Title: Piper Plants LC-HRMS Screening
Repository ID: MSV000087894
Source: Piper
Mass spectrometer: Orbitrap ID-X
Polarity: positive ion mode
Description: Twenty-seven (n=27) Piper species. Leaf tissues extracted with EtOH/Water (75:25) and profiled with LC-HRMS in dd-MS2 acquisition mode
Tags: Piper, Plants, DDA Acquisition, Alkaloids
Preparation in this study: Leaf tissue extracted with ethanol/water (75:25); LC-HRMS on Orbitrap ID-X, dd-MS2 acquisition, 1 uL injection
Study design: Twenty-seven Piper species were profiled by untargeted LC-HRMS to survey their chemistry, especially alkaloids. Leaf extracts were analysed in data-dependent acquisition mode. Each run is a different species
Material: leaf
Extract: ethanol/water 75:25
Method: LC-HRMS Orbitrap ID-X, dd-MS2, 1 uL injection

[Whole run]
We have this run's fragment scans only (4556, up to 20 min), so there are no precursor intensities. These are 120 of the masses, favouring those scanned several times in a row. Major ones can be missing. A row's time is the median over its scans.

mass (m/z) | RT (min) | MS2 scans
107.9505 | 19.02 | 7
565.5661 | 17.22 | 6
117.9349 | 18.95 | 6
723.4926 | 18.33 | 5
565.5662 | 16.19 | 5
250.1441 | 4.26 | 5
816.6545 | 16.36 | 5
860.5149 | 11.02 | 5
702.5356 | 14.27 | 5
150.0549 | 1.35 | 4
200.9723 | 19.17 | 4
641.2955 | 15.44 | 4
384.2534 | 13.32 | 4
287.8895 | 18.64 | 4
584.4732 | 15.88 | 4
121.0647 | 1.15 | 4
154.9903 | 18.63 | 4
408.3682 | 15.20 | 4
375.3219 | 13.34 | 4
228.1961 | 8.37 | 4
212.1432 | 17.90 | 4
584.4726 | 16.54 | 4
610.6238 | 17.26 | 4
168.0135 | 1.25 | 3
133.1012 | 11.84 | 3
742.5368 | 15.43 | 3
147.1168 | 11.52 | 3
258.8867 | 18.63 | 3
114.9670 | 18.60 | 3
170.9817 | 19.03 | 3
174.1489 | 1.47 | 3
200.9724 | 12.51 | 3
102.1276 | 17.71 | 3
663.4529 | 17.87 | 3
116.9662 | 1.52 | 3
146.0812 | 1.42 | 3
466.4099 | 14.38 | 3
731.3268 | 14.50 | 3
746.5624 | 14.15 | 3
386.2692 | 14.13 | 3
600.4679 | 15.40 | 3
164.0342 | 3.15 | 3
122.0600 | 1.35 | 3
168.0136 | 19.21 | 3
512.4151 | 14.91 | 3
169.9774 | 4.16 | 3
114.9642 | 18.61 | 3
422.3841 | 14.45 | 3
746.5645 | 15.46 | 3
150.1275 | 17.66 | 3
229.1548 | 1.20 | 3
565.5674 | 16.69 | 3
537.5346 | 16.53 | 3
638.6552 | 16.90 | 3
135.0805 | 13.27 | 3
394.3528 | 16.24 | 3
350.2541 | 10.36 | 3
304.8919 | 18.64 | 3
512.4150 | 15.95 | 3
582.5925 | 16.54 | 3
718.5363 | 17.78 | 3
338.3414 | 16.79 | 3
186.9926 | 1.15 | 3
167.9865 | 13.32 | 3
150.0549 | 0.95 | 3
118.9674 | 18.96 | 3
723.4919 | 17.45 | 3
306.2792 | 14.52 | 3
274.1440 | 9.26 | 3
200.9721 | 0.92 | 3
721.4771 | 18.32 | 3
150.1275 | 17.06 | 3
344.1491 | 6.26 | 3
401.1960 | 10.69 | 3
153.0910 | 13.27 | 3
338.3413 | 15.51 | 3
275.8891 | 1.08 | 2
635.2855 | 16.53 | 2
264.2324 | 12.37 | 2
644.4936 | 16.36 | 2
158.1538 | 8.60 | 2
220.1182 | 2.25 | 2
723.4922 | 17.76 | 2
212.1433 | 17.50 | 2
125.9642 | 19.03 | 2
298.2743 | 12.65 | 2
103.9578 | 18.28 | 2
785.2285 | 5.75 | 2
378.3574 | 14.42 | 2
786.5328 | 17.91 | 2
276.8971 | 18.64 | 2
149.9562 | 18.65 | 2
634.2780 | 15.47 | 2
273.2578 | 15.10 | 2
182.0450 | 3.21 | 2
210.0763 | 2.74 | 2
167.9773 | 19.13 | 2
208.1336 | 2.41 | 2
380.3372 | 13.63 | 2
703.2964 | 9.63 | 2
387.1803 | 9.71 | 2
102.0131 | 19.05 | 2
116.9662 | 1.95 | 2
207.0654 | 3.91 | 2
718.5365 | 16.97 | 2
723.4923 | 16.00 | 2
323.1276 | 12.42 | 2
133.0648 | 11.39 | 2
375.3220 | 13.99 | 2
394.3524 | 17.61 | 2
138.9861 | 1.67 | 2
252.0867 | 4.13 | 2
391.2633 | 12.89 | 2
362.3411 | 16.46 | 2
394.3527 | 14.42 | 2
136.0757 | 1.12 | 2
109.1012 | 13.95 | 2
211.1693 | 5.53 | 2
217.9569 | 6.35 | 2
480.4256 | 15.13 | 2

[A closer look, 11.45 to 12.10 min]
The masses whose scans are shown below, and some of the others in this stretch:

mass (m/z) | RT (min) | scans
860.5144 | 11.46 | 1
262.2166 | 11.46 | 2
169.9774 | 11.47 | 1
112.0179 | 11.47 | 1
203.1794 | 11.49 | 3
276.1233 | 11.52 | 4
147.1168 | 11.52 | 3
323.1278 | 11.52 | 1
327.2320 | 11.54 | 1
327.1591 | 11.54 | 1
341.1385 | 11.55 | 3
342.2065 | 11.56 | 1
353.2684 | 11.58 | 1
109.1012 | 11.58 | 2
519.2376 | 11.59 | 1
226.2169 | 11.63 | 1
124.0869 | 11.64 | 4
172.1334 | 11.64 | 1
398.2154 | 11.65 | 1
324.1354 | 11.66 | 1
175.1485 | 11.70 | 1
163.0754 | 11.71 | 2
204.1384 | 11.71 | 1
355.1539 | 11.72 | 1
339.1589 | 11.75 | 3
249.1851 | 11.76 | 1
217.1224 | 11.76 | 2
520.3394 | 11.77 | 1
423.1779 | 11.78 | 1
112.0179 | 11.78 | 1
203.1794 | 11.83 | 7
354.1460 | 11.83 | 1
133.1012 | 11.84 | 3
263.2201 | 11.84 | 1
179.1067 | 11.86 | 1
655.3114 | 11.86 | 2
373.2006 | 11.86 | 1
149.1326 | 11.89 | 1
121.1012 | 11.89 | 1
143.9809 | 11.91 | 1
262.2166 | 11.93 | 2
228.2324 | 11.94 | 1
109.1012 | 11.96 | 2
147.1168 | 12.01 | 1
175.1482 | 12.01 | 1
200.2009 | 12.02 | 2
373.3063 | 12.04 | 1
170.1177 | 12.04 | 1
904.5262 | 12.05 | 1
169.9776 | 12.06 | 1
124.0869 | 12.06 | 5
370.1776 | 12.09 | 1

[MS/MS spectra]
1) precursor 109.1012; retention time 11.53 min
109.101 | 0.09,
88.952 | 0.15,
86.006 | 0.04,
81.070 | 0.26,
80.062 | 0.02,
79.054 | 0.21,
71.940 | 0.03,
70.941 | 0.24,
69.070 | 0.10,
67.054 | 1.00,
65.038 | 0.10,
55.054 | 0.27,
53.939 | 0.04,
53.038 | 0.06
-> Composition C8H13+; not identified further. May be an in-source fragment. Confidence 1.00.
Peak assignments:
  53.038 C4H5+ (loss of C4H8)
  55.054 C4H7+ (loss of C4H6)
  65.038 C5H5+ (loss of C3H8)
  67.054 C5H7+ (loss of C3H6)
  69.070 C5H9+ (loss of C3H4)
  79.054 C6H7+ (loss of C2H6)
  81.070 C6H9+ (loss of C2H4)
  109.101 C8H13+ precursor

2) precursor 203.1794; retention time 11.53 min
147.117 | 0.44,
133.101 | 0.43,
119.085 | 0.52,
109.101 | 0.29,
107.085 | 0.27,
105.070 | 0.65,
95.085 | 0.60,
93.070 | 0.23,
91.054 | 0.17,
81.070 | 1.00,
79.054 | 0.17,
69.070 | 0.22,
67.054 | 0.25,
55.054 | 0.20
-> Composition C15H23+; not identified further. Confidence 1.00.
Peak assignments:
  55.054 C4H7+
  67.054 C5H7+
  69.070 C5H9+
  79.054 C6H7+
  81.070 C6H9+
  91.054 C7H7+
  93.070 C7H9+
  95.085 C7H11+
  105.070 C8H9+ (loss of C7H14)
  107.085 C8H11+ (loss of C7H12)
  109.101 C8H13+ (loss of C7H10)
  119.085 C9H11+ (loss of C6H12)
  133.101 C10H13+ (loss of C5H10)
  147.117 C11H15+ (loss of C4H8)

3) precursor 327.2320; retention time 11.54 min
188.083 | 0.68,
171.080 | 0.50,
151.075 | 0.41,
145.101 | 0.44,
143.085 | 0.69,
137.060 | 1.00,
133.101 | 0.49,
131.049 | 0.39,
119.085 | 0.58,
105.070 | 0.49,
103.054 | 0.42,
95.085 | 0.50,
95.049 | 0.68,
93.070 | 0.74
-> Tentative composition C22H31O2+. Confidence 0.69.
Peak assignments:
  93.070 C7H9+
  95.049 C6H7O+
  95.085 C7H11+
  103.054 C8H7+
  105.070 C8H9+
  119.085 C9H11+
  131.049 C9H7O+
  133.101 C10H13+
  137.060 C8H9O2+
  143.085 C11H11+
  145.101 C11H13+
  151.075 C9H11O2+
  171.080 C12H11O+
  188.083 C12H12O2+•

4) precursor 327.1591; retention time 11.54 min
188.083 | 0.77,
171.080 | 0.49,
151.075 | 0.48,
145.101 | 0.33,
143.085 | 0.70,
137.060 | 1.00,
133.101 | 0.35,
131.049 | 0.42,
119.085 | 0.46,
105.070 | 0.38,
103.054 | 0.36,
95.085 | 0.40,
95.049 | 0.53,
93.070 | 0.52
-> Composition C20H23O4+; not identified further. Confidence 1.00.
Peak assignments:
  93.070 C7H9+
  95.049 C6H7O+
  95.085 C7H11+
  103.054 C8H7+
  105.070 C8H9+
  119.085 C9H11+
  131.049 C9H7O+
  133.101 C10H13+
  137.060 C8H9O2+
  143.085 C11H11+
  145.101 C11H13+
  151.075 C9H11O2+
  171.080 C12H11O+
  188.083 C12H12O2+•

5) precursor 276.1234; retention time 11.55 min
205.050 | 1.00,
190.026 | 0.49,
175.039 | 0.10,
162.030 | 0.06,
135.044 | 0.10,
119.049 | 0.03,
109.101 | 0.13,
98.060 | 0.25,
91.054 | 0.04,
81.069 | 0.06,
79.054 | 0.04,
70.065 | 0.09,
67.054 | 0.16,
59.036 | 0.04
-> C15H18NO4+; most likely C15H17NO4 as [M+H]+. No structure assigned. Confidence 0.97.
Chance of each structure for C15H17NO4 [M+H]+:
  COc1cc2c(cc1C=CC(=O)N1CCCC1)OCO2 (0.49)
  COc1cc(C=CC(=O)N2CCCC2)cc2c1OCO2 (0.05)
  other (0.46)
Peak assignments:
  67.054 C5H7+
  70.065 C4H8N+
  79.054 C6H7+
  81.069 C6H9+
  91.054 C7H7+
  98.060 C5H8NO+
  109.101 C8H13+
  135.044 C8H7O2+
  175.039 C10H7O3+
  190.026 C10H6O4+•
  205.050 C11H9O4+ (loss of C4H9N)

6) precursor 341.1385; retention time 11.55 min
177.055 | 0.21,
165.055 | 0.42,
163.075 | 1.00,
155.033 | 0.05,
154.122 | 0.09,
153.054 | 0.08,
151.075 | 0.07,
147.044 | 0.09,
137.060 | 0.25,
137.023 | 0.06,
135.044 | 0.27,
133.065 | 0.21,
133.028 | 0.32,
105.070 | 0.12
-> Composition C20H21O5+; not identified further. Confidence 1.00.
Peak assignments:
  105.070 C8H9+
  133.028 C8H5O2+
  133.065 C9H9O+
  135.044 C8H7O2+
  137.023 C7H5O3+
  137.060 C8H9O2+
  147.044 C9H7O2+
  151.075 C9H11O2+
  153.054 C8H9O3+
  155.033 C7H7O4+
  163.075 C10H11O2+
  165.055 C9H9O3+
  177.055 C10H9O3+

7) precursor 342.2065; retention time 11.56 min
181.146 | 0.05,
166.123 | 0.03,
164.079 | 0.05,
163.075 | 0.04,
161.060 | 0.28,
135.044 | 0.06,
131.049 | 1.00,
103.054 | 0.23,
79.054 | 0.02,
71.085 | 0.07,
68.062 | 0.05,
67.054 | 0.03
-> Composition C21H28NO3+; not identified further. Confidence 1.00. Class: Benzodioxoles.
Peak assignments:
  71.085 C5H11+
  103.054 C8H7+
  131.049 C9H7O+
  135.044 C8H7O2+
  161.060 C10H9O2+
  163.075 C10H11O2+

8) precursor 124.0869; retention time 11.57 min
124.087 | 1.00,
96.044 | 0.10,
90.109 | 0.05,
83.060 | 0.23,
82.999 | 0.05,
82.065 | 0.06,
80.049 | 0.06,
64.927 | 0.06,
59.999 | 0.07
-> Composition C6H10N3+; not identified further. Confidence 0.99.
Peak assignments:
  80.049 C5H6N+ (loss of CH4N2)
  82.065 C5H8N+ (loss of CH2N2)
  83.060 C4H7N2+ (loss of C2H3N)
  124.087 C6H10N3+ precursor

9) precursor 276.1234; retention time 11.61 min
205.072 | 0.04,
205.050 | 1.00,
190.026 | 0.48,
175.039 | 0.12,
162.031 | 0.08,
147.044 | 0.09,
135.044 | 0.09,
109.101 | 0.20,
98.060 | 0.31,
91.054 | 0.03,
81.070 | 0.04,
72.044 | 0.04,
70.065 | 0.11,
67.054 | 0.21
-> Composition C15H18NO4+; not identified further. Confidence 1.00.
Peak assignments:
  67.054 C5H7+
  70.065 C4H8N+
  98.060 C5H8NO+
  109.101 C8H13+
  135.044 C8H7O2+
  147.044 C9H7O2+
  175.039 C10H7O3+
  190.026 C10H6O4+•
  205.050 C11H9O4+ (loss of C4H9N)

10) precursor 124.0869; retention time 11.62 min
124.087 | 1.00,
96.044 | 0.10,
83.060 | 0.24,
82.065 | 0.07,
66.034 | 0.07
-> Composition C6H10N3+; not identified further. Confidence 1.00.
Peak assignments:
  66.034 C4H4N+ (loss of C2H6N2)
  82.065 C5H8N+ (loss of CH2N2)
  83.060 C4H7N2+ (loss of C2H3N)
  124.087 C6H10N3+ precursor

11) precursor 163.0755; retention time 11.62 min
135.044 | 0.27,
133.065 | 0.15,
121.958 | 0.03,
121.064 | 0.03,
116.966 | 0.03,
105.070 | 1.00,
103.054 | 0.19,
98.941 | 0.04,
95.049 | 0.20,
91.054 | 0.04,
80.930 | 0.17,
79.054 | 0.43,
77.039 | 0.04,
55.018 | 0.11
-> Composition C10H11O2+; not identified further. May be an in-source fragment. Confidence 1.00.
Peak assignments:
  55.018 C3H3O+
  79.054 C6H7+ (loss of C4H4O2)
  91.054 C7H7+ (loss of C3H4O2)
  95.049 C6H7O+ (loss of C4H4O)
  103.054 C8H7+ (loss of C2H4O2)
  105.070 C8H9+ (loss of C2H2O2)
  133.065 C9H9O+ (loss of CH2O)
  135.044 C8H7O2+ (loss of C2H4)

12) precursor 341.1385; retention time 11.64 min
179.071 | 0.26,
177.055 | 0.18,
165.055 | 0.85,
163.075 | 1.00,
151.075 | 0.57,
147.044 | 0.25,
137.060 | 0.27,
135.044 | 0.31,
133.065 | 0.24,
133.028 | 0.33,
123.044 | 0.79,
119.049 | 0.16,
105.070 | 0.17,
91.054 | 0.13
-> Composition C20H21O5+; not identified further. Confidence 1.00.
Peak assignments:
  91.054 C7H7+
  105.070 C8H9+
  119.049 C8H7O+
  123.044 C7H7O2+
  133.028 C8H5O2+
  133.065 C9H9O+
  135.044 C8H7O2+
  137.060 C8H9O2+
  147.044 C9H7O2+
  151.075 C9H11O2+
  163.075 C10H11O2+
  165.055 C9H9O3+
  177.055 C10H9O3+
  179.071 C10H11O3+

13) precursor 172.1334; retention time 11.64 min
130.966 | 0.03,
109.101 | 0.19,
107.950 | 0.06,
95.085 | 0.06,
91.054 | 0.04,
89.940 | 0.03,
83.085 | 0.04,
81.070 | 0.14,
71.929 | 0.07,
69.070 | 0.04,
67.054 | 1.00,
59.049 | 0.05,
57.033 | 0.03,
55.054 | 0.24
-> Composition C9H18NO2+; not identified further. Confidence 0.99.
Peak assignments:
  55.054 C4H7+
  59.049 C3H7O+
  67.054 C5H7+
  81.070 C6H9+ (loss of C3H9NO2)
  95.085 C7H11+ (loss of C2H7NO2)
  109.101 C8H13+ (loss of CH5NO2)

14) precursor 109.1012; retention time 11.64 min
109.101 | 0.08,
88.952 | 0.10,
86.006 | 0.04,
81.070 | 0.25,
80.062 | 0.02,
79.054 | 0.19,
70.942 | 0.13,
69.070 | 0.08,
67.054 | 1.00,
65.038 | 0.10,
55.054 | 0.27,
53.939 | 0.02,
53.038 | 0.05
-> Composition C8H13+; not identified further. Confidence 1.00.
Peak assignments:
  53.038 C4H5+ (loss of C4H8)
  55.054 C4H7+ (loss of C4H6)
  65.038 C5H5+ (loss of C3H8)
  67.054 C5H7+ (loss of C3H6)
  69.070 C5H9+ (loss of C3H4)
  79.054 C6H7+ (loss of C2H6)
  81.070 C6H9+ (loss of C2H4)
  109.101 C8H13+ precursor

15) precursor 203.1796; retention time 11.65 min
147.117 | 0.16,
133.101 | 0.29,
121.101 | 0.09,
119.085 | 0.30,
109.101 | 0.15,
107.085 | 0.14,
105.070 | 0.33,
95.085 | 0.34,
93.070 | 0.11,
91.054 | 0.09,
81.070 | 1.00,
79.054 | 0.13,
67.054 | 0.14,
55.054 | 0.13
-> Composition C15H23+; not identified further. Confidence 1.00.
Peak assignments:
  55.054 C4H7+
  67.054 C5H7+
  79.054 C6H7+
  81.070 C6H9+
  91.054 C7H7+
  93.070 C7H9+
  95.085 C7H11+
  105.070 C8H9+ (loss of C7H14)
  107.085 C8H11+ (loss of C7H12)
  109.101 C8H13+ (loss of C7H10)
  119.085 C9H11+ (loss of C6H12)
  121.101 C9H13+ (loss of C6H10)
  133.101 C10H13+ (loss of C5H10)
  147.117 C11H15+ (loss of C4H8)

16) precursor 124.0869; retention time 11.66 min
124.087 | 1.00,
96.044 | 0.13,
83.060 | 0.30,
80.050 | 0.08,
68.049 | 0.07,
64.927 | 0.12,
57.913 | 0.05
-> Composition C6H10N3+; not identified further. Confidence 0.99.
Peak assignments:
  68.049 C4H6N+ (loss of C2H4N2)
  80.050 C5H6N+ (loss of CH4N2)
  83.060 C4H7N2+ (loss of C2H3N)
  124.087 C6H10N3+ precursor

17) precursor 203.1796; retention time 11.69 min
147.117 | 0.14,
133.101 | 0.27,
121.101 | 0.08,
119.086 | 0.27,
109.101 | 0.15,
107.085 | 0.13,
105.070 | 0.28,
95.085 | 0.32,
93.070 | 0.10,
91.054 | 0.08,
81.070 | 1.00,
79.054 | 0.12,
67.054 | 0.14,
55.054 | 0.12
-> Composition C15H23+; not identified further. Confidence 1.00.
Peak assignments:
  55.054 C4H7+
  67.054 C5H7+
  79.054 C6H7+
  81.070 C6H9+
  91.054 C7H7+
  93.070 C7H9+
  95.085 C7H11+
  105.070 C8H9+ (loss of C7H14)
  107.085 C8H11+ (loss of C7H12)
  109.101 C8H13+ (loss of C7H10)
  119.086 C9H11+ (loss of C6H12)
  121.101 C9H13+ (loss of C6H10)
  133.101 C10H13+ (loss of C5H10)
  147.117 C11H15+ (loss of C4H8)

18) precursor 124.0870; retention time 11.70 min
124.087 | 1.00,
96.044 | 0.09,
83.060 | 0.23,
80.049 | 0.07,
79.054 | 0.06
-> Composition C6H10N3+; not identified further. Confidence 0.99.
Peak assignments:
  80.049 C5H6N+ (loss of CH4N2)
  83.060 C4H7N2+ (loss of C2H3N)
  124.087 C6H10N3+ precursor

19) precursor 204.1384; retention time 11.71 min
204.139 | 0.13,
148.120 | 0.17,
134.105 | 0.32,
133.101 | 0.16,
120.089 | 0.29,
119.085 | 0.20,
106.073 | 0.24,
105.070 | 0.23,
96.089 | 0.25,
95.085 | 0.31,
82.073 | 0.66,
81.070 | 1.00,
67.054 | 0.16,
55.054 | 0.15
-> Tentative composition C13H18NO+. Confidence 0.79.
Peak assignments:
  55.054 C4H7+
  67.054 C5H7+
  81.070 C6H9+
  95.085 C7H11+
  105.070 C8H9+ (loss of C5H9NO)
  119.085 C9H11+ (loss of C4H7NO)
  133.101 C10H13+ (loss of C3H5NO)
  204.139 C13H18NO+ precursor

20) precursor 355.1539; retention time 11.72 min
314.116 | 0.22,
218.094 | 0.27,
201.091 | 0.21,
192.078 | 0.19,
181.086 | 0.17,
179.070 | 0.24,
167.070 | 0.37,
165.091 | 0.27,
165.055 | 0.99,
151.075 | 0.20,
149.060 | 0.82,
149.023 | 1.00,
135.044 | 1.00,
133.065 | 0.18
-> C21H23O5+; most likely C21H22O5 as [M+H]+. No structure assigned. Confidence 0.73.
Peak assignments:
  133.065 C9H9O+
  135.044 C8H7O2+
  149.023 C8H5O3+
  149.060 C9H9O2+
  151.075 C9H11O2+
  165.055 C9H9O3+
  165.091 C10H13O2+
  167.070 C9H11O3+
  179.070 C10H11O3+
  181.086 C10H13O3+
  192.078 C11H12O3+•
  201.091 C13H13O2+
  218.094 C13H14O3+•

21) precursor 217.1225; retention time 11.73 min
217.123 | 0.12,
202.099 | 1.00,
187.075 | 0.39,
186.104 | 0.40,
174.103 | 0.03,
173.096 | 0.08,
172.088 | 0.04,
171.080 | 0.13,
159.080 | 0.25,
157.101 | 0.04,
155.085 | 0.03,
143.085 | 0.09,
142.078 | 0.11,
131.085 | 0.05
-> Composition C14H17O2+; not identified further. May be an in-source fragment. Confidence 1.00.
Peak assignments:
  131.085 C10H11+ (loss of C4H6O2)
  142.078 C11H10+•
  143.085 C11H11+ (loss of C3H6O2)
  157.101 C12H13+ (loss of C2H4O2)
  159.080 C11H11O+ (loss of C3H6O)
  171.080 C12H11O+ (loss of C2H6O)
  173.096 C12H13O+ (loss of C2H4O)
  186.104 C13H14O+•
  187.075 C12H11O2+ (loss of C2H6)
  202.099 C13H14O2+•
  217.123 C14H17O2+ precursor

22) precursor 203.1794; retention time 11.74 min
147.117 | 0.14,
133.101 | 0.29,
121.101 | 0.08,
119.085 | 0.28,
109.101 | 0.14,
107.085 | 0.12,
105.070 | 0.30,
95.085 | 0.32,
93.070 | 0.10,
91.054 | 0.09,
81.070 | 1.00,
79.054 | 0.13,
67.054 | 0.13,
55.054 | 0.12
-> Composition C15H23+; not identified further. Confidence 1.00.
Peak assignments:
  55.054 C4H7+
  67.054 C5H7+
  79.054 C6H7+
  81.070 C6H9+
  91.054 C7H7+
  93.070 C7H9+
  95.085 C7H11+
  105.070 C8H9+ (loss of C7H14)
  107.085 C8H11+ (loss of C7H12)
  109.101 C8H13+ (loss of C7H10)
  119.085 C9H11+ (loss of C6H12)
  121.101 C9H13+ (loss of C6H10)
  133.101 C10H13+ (loss of C5H10)
  147.117 C11H15+ (loss of C4H8)

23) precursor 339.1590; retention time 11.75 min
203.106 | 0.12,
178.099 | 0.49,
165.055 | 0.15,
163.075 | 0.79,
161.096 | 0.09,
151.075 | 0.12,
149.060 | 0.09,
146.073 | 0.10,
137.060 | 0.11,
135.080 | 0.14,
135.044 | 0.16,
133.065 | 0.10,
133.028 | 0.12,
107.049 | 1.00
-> Composition C21H23O4+; not identified further. Confidence 1.00.
Peak assignments:
  107.049 C7H7O+
  133.028 C8H5O2+
  133.065 C9H9O+
  135.044 C8H7O2+
  135.080 C9H11O+
  137.060 C8H9O2+
  146.073 C10H10O+•
  149.060 C9H9O2+
  151.075 C9H11O2+
  161.096 C11H13O+
  163.075 C10H11O2+
  165.055 C9H9O3+
  178.099 C11H14O2+•
  203.106 C13H15O2+

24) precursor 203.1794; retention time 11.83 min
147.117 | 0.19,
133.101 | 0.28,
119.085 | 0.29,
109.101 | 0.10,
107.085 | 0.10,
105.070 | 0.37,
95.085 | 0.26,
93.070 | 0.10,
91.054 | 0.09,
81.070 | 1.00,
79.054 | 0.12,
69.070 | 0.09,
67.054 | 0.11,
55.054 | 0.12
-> Composition C15H23+; not identified further. Confidence 1.00.
Peak assignments:
  55.054 C4H7+
  67.054 C5H7+
  69.070 C5H9+
  79.054 C6H7+
  81.070 C6H9+
  91.054 C7H7+
  93.070 C7H9+
  95.085 C7H11+
  105.070 C8H9+ (loss of C7H14)
  107.085 C8H11+ (loss of C7H12)
  109.101 C8H13+ (loss of C7H10)
  119.085 C9H11+ (loss of C6H12)
  133.101 C10H13+ (loss of C5H10)
  147.117 C11H15+ (loss of C4H8)

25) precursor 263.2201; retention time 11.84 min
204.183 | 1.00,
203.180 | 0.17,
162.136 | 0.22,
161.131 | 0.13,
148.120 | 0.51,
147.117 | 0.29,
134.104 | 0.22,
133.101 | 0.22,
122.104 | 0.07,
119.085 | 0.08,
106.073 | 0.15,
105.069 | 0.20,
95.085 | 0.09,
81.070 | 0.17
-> Composition C17H28NO+; not identified further. The selected precursor is its M+1 isotope peak.

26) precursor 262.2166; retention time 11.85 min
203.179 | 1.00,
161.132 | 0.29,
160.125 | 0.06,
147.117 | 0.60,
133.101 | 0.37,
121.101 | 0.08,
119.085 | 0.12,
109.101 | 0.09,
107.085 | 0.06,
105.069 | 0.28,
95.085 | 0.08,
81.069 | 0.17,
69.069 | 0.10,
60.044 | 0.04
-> Composition C17H28NO+; not identified further. Confidence 0.99.
Peak assignments:
  69.069 C5H9+
  81.069 C6H9+
  95.085 C7H11+
  105.069 C8H9+
  107.085 C8H11+
  109.101 C8H13+
  119.085 C9H11+
  121.101 C9H13+
  133.101 C10H13+
  147.117 C11H15+
  161.132 C12H17+
  203.179 C15H23+ (loss of C2H5NO)

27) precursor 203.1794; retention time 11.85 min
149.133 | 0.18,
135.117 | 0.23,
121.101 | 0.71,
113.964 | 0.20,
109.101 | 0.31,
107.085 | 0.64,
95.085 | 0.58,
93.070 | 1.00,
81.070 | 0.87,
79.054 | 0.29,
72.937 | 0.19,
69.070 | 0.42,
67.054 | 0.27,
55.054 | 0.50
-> Composition C15H23+; not identified further. Confidence 1.00.
Peak assignments:
  55.054 C4H7+
  67.054 C5H7+
  69.070 C5H9+
  79.054 C6H7+
  81.070 C6H9+
  93.070 C7H9+
  95.085 C7H11+
  107.085 C8H11+ (loss of C7H12)
  109.101 C8H13+ (loss of C7H10)
  121.101 C9H13+ (loss of C6H10)
  135.117 C10H15+ (loss of C5H8)
  149.133 C11H17+ (loss of C4H6)

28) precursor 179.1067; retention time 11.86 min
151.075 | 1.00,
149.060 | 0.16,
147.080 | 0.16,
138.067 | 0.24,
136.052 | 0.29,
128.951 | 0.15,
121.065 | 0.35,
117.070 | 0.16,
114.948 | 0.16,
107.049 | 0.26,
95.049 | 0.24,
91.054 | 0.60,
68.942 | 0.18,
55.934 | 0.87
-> C11H15O2+; most likely C11H14O2 as [M+H]+. No structure assigned. Confidence 0.74.
Chance of each structure for C11H14O2 [M+H]+:
  Methyl isoeugenol, CC=Cc1ccc(OC)c(OC)c1 (0.22)
  other (0.78)
Peak assignments:
  91.054 C7H7+ (loss of C4H8O2)
  95.049 C6H7O+ (loss of C5H8O)
  107.049 C7H7O+ (loss of C4H8O)
  117.070 C9H9+ (loss of C2H6O2)
  121.065 C8H9O+ (loss of C3H6O)
  136.052 C8H8O2+•
  138.067 C8H10O2+•
  147.080 C10H11O+ (loss of CH4O)
  149.060 C9H9O2+ (loss of C2H6)
  151.075 C9H11O2+ (loss of C2H4)

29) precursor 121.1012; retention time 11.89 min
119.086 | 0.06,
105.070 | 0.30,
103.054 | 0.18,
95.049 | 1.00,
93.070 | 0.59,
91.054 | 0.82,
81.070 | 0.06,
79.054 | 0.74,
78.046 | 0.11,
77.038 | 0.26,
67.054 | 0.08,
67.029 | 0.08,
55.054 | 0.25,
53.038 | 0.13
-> Composition C9H13+; not identified further. Confidence 1.00.
Peak assignments:
  53.038 C4H5+ (loss of C5H8)
  55.054 C4H7+ (loss of C5H6)
  67.054 C5H7+ (loss of C4H6)
  77.038 C6H5+ (loss of C3H8)
  78.046 C6H6+•
  79.054 C6H7+ (loss of C3H6)
  81.070 C6H9+ (loss of C3H4)
  91.054 C7H7+ (loss of C2H6)
  93.070 C7H9+ (loss of C2H4)
  105.070 C8H9+ (loss of CH4)

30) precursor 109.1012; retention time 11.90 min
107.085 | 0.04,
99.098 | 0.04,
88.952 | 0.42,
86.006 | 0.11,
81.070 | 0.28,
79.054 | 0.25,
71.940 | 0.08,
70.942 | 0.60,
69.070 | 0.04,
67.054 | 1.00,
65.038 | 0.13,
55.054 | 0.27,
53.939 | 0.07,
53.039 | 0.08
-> Composition C8H13+; not identified further. Confidence 1.00.
Peak assignments:
  53.039 C4H5+ (loss of C4H8)
  55.054 C4H7+ (loss of C4H6)
  65.038 C5H5+ (loss of C3H8)
  67.054 C5H7+ (loss of C3H6)
  79.054 C6H7+ (loss of C2H6)
  81.070 C6H9+ (loss of C2H4)

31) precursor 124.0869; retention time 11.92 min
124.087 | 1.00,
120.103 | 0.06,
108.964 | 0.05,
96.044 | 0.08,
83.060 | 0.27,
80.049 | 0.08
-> Composition C6H10N3+; not identified further. Confidence 0.99.
Peak assignments:
  80.049 C5H6N+ (loss of CH4N2)
  83.060 C4H7N2+ (loss of C2H3N)
  124.087 C6H10N3+ precursor

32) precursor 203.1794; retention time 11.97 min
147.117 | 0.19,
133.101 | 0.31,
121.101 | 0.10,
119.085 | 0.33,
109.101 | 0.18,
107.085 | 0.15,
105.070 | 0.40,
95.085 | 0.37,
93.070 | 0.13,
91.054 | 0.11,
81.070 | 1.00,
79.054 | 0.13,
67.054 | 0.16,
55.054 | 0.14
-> Composition C15H23+; not identified further. Confidence 1.00.
Peak assignments:
  55.054 C4H7+
  67.054 C5H7+
  79.054 C6H7+
  81.070 C6H9+
  91.054 C7H7+
  93.070 C7H9+
  95.085 C7H11+
  105.070 C8H9+ (loss of C7H14)
  107.085 C8H11+ (loss of C7H12)
  109.101 C8H13+ (loss of C7H10)
  119.085 C9H11+ (loss of C6H12)
  121.101 C9H13+ (loss of C6H10)
  133.101 C10H13+ (loss of C5H10)
  147.117 C11H15+ (loss of C4H8)

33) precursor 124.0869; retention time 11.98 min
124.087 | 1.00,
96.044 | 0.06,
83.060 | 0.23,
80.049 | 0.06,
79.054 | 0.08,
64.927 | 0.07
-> Composition C6H10N3+; not identified further. Confidence 1.00.
Peak assignments:
  80.049 C5H6N+ (loss of CH4N2)
  83.060 C4H7N2+ (loss of C2H3N)
  124.087 C6H10N3+ precursor

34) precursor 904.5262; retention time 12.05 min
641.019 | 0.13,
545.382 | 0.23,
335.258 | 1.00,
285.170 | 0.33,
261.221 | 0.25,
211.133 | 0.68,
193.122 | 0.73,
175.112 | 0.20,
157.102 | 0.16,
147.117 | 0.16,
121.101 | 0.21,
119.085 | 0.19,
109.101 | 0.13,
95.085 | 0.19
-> C45H78NO17+; most likely C45H74O17 as [M+NH4]+. No structure assigned. Confidence 0.88.
Peak assignments:
  95.085 C7H11+
  109.101 C8H13+
  119.085 C9H11+
  121.101 C9H13+
  147.117 C11H15+
  157.102 C12H13+
  193.122 C12H17O2+
  211.133 C12H19O3+
  261.221 C18H29O+
  335.258 C21H35O3+
  545.382 C33H53O6+

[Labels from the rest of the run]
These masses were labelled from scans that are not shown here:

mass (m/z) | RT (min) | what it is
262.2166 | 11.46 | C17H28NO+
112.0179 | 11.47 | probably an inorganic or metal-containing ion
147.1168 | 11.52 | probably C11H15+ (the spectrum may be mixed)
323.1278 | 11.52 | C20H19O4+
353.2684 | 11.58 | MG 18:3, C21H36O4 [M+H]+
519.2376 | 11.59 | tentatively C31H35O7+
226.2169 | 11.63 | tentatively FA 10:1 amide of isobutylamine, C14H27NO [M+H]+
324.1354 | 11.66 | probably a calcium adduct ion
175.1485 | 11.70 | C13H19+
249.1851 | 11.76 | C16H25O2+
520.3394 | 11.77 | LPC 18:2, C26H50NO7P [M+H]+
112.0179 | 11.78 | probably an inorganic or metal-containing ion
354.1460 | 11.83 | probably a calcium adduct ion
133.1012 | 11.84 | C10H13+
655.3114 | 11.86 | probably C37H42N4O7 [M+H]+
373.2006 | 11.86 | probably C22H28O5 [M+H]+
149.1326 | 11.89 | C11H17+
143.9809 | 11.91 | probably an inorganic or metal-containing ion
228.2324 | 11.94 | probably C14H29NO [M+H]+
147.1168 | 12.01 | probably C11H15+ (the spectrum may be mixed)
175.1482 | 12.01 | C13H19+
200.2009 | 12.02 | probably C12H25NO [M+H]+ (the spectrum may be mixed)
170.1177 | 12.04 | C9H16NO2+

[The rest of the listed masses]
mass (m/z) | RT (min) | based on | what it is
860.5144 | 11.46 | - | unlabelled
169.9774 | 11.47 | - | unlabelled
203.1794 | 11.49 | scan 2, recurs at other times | C15H23+ (perhaps background, or a peak's tail)
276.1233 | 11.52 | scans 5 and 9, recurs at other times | probably C15H17NO4 [M+H]+ (perhaps background, or a peak's tail)
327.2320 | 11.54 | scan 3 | tentatively C22H31O2+
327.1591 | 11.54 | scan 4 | C20H23O4+
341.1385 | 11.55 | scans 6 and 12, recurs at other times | C20H21O5+ (perhaps background, or a peak's tail)
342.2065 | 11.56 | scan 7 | C21H28NO3+
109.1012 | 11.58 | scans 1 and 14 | C8H13+
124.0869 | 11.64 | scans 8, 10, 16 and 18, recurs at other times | C6H10N3+ (perhaps background, or a peak's tail)
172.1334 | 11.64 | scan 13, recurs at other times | C9H18NO2+ (perhaps background, or a peak's tail)
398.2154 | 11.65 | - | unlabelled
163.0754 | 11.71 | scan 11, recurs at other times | C10H11O2+ (perhaps background, or a peak's tail)
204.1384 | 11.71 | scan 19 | tentatively C13H18NO+
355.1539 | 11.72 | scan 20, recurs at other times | probably C21H22O5 [M+H]+ (perhaps background, or a peak's tail)
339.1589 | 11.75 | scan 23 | C21H23O4+
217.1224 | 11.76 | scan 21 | C14H17O2+
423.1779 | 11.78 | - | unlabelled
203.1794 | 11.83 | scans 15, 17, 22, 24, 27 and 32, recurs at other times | C15H23+ (perhaps background, or a peak's tail)
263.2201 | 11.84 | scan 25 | perhaps an isotope peak of C17H28NO+
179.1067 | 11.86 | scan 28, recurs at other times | probably C11H14O2 [M+H]+ (perhaps background, or a peak's tail)
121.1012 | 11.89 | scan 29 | C9H13+
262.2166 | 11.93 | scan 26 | C17H28NO+
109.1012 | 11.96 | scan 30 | C8H13+
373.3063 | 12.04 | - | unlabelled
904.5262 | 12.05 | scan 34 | probably C45H74O17 [M+NH4]+
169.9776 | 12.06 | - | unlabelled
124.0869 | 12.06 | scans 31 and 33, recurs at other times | C6H10N3+ (perhaps background, or a peak's tail)
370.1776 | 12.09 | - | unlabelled